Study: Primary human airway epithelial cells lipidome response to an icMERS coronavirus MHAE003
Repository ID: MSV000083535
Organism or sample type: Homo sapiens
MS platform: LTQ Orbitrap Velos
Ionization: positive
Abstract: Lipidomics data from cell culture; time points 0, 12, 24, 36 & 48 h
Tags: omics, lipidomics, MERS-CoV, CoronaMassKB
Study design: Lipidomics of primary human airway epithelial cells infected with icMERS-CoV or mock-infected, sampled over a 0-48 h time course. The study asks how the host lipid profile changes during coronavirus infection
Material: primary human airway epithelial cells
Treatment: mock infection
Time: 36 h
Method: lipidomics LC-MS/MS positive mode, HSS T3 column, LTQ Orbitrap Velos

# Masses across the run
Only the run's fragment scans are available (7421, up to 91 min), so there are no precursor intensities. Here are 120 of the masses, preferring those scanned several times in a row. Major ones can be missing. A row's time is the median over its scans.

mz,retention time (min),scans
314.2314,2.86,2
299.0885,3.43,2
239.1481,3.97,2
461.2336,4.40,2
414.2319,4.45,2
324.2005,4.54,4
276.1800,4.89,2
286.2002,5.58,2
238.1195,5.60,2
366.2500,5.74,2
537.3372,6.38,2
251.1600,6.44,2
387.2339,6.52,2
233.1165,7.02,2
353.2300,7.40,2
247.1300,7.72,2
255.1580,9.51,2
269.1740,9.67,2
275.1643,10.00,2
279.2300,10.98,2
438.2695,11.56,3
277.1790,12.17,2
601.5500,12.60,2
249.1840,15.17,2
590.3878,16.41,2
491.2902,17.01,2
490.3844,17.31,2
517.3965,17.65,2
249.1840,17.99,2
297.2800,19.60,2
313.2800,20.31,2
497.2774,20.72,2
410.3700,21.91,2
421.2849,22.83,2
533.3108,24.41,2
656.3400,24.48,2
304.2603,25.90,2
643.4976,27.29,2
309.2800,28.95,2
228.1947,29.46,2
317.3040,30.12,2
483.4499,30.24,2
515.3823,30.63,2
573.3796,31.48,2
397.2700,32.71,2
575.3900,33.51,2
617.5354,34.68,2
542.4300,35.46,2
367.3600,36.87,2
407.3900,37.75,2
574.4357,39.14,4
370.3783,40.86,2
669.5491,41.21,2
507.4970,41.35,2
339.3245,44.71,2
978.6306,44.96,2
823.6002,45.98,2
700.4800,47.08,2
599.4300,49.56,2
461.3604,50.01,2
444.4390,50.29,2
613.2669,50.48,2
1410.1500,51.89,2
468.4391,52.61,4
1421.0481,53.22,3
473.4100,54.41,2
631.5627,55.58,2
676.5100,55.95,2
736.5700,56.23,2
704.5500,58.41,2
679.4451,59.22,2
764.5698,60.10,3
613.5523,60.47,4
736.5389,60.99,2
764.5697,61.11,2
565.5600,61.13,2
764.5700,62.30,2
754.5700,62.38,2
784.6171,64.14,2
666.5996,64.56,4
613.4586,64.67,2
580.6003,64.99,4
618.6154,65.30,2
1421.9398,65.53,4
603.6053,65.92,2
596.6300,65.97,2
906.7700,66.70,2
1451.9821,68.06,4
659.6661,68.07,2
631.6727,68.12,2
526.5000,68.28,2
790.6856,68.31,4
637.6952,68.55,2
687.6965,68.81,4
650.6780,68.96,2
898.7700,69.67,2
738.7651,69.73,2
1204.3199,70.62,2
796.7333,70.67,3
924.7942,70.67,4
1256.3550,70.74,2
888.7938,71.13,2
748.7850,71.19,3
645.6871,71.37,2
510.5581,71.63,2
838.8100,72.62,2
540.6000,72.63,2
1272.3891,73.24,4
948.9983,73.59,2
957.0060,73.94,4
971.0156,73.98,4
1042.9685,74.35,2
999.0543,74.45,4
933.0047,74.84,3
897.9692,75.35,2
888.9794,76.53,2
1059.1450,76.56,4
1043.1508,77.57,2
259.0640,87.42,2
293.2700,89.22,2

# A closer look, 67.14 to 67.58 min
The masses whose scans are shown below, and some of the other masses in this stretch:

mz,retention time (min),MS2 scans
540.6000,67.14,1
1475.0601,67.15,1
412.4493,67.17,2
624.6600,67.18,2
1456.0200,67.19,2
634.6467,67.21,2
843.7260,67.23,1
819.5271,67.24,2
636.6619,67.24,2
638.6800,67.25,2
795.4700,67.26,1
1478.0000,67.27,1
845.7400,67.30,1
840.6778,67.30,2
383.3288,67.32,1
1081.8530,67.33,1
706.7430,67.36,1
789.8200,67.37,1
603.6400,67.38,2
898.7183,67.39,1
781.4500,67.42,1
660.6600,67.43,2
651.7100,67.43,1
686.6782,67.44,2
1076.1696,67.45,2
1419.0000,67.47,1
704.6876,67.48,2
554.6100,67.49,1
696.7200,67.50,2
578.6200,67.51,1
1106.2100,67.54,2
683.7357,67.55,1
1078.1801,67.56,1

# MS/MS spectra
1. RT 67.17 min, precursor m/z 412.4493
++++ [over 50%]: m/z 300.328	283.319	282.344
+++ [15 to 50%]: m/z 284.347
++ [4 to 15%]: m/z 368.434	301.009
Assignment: Composition C27H58NO+; not identified further. A better scan would help confirm this. Much of the strong signal is not assigned to this ion.

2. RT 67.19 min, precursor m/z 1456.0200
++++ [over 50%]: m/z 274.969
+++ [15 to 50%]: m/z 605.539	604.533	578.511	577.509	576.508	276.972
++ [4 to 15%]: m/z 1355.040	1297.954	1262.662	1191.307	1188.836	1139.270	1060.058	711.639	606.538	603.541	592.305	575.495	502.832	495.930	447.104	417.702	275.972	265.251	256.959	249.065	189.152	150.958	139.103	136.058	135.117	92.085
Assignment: Tentative composition C81H149O17P2+. This ion alone may not settle the call.

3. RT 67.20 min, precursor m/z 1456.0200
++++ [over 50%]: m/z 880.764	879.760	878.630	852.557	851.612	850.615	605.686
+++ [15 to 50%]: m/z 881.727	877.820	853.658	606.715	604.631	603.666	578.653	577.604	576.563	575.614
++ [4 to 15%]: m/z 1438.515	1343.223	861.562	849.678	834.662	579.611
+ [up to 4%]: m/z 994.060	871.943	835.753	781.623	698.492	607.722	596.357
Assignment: Tentative composition C81H149O17P2+. This ion alone may not settle the call. Much of the strong signal is not assigned to this ion.

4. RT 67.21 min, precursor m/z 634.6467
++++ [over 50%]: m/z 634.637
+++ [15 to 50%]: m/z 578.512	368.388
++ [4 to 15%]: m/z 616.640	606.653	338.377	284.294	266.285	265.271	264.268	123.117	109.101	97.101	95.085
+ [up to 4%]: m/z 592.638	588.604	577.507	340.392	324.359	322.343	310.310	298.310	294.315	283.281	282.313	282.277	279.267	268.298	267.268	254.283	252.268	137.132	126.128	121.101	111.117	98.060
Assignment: Precursor loses H2O to 616.640, CO to 606.653, C2H2O to 592.638. By mass alone: 137.132 C10H17+, 126.128 C8H16N+, 123.117 C9H15+, 111.117 C8H15+, 109.101 C8H13+, 98.060 C5H8NO+, 97.101 C7H13+, 95.085 C7H11+.

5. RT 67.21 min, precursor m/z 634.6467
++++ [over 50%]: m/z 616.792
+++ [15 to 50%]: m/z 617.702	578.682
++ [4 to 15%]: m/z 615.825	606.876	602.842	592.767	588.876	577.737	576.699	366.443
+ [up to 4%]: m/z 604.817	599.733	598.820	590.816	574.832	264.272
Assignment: Tentative composition C42H84NO2+.

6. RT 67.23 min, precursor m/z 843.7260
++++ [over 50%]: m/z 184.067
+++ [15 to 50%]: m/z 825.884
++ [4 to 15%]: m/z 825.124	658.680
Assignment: Composition C49H100N2O6P+; not identified further. A better scan would help confirm this. Much of the strong signal is not assigned to this ion.

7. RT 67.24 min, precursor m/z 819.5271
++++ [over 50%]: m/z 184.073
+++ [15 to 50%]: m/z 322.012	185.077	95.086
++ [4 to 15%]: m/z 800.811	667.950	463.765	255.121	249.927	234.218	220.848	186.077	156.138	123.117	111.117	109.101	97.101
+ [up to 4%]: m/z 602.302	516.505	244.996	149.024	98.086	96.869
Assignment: By mass alone: 123.117 C9H15+, 111.117 C8H15+, 109.101 C8H13+, 97.101 C7H13+, 95.086 C7H11+.

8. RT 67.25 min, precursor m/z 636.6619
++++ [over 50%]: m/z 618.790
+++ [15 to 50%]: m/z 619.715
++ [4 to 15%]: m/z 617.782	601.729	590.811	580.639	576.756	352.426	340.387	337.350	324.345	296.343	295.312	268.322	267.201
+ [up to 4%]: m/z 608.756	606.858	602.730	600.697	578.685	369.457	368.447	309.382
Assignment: Composition C42H86NO2+; not identified further. A better scan would help confirm this.

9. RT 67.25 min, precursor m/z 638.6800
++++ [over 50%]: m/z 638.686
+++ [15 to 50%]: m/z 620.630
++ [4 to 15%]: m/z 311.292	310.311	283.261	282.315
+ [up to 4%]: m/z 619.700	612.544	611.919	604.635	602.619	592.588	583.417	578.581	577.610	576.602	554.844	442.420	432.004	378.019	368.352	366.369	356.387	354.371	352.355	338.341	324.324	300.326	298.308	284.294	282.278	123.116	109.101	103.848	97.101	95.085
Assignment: By mass alone: 123.116 C9H15+, 109.101 C8H13+, 97.101 C7H13+, 95.085 C7H11+.

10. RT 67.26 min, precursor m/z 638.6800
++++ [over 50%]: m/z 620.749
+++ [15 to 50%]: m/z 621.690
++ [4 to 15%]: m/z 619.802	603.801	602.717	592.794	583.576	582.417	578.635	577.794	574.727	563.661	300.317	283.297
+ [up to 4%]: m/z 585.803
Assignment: Tentative composition C42H88NO2+. A better scan would help confirm this.

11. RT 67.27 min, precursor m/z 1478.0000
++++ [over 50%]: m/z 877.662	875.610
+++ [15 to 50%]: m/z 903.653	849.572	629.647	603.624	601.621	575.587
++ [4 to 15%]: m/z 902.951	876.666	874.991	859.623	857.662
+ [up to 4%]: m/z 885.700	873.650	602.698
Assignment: Tentative composition C81H148NaO17P2+. A better scan would help confirm this. Much of the strong signal is not assigned to this ion.

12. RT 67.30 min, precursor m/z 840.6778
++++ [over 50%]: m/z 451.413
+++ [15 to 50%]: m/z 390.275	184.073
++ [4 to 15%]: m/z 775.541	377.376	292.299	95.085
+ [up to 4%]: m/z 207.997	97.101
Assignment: A weak lead: PE O-44:3, C49H94NO7P, [M+H]+. Estimated probability 0.56.
Assigned peaks: 95.085 C7H11+; 184.073 C5H15NO4P+; 292.299 C20H38N+; 377.376 C26H49O+; 390.275 C20H41NO4P+; 451.413 C29H55O3+

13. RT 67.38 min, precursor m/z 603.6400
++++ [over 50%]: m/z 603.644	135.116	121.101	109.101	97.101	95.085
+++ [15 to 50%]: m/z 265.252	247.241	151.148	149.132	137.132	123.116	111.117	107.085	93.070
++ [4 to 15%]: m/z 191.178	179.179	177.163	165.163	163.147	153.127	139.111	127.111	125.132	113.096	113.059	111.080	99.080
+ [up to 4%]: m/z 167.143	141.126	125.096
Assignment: Tentative formulas, best first: C42H83O+ 0.74. Top candidate: [M+H]+ of C42H82O. If C42H83O+: assigned ions: 265.252 C18H33O+, 247.241 C18H31+, 191.178 C14H23+, 179.179 C13H23+, 177.163 C13H21+, 165.163 C12H21+, 163.147 C12H19+, 153.127 C10H17O+, 151.148 C11H19+, 149.132 C11H17+, 139.111 C9H15O+, 137.132 C10H17+, 135.116 C10H15+, 127.111 C8H15O+, 125.132 C9H17+, 123.116 C9H15+, 121.101 C9H13+, 113.096 C7H13O+, 111.117 C8H15+, 111.080 C7H11O+, 109.101 C8H13+, 107.085 C8H11+, 99.080 C6H11O+, 97.101 C7H13+, 95.085 C7H11+, 93.070 C7H9+.

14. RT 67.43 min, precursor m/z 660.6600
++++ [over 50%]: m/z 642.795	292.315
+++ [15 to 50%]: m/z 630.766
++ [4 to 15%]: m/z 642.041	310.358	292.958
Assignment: Composition C44H86NO2+; not identified further. A better scan would help confirm this.

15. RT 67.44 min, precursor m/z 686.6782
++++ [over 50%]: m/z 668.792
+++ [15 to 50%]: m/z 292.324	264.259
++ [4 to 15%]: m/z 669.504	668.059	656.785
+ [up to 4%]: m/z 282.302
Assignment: Composition C46H88NO2+; not identified further. A better scan would help confirm this. Much of the strong signal is not assigned to this ion.

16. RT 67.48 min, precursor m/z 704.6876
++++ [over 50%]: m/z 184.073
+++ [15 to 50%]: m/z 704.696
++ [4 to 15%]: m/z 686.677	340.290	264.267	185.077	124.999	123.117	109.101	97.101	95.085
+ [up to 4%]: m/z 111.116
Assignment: By mass alone: 123.117 C9H15+, 109.101 C8H13+, 97.101 C7H13+, 95.085 C7H11+.

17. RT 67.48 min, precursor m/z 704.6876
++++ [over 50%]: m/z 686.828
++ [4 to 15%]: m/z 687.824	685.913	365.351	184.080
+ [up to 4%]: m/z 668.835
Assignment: Tentative composition C46H90NO3+. This ion alone may not settle the call. Much of the strong signal is not assigned to this ion.

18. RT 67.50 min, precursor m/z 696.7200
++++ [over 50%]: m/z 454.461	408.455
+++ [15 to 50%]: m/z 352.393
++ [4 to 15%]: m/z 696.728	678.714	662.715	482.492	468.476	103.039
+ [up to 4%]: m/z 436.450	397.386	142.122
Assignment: Tentative formulas, best first: C45H94NO3+ 0.48.

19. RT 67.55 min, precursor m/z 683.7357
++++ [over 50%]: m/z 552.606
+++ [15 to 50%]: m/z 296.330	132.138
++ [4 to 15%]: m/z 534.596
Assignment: Reads as inorganic or metal-containing ion. Estimated probability 0.80.

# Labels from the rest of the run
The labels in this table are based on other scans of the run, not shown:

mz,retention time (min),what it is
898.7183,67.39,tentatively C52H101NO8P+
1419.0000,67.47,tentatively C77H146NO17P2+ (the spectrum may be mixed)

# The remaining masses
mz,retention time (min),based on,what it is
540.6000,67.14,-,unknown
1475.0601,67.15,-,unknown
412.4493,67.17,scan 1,probably C27H58NO+ (the spectrum may be mixed)
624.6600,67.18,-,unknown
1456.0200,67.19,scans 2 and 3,tentatively C81H149O17P2+
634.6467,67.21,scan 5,tentatively C42H84NO2+
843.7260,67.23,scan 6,probably C49H100N2O6P+ (the spectrum may be mixed)
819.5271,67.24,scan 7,unknown
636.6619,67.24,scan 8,probably C42H86NO2+
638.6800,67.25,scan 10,tentatively C42H88NO2+
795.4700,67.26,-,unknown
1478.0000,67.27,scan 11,tentatively C81H148NaO17P2+ (the spectrum may be mixed)
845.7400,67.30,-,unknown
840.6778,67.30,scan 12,"tentatively PE O-44:3, C49H94NO7P [M+H]+"
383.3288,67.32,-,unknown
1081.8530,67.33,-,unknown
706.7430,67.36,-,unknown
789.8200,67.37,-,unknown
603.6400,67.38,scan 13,unknown
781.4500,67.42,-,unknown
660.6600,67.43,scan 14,probably C44H86NO2+
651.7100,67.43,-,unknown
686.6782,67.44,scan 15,probably C46H88NO2+ (the spectrum may be mixed)
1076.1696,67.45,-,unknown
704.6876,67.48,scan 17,tentatively C46H90NO3+ (the spectrum may be mixed)
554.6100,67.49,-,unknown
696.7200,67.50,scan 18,unknown
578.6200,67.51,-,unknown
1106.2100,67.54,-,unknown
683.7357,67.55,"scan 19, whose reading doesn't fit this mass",unknown
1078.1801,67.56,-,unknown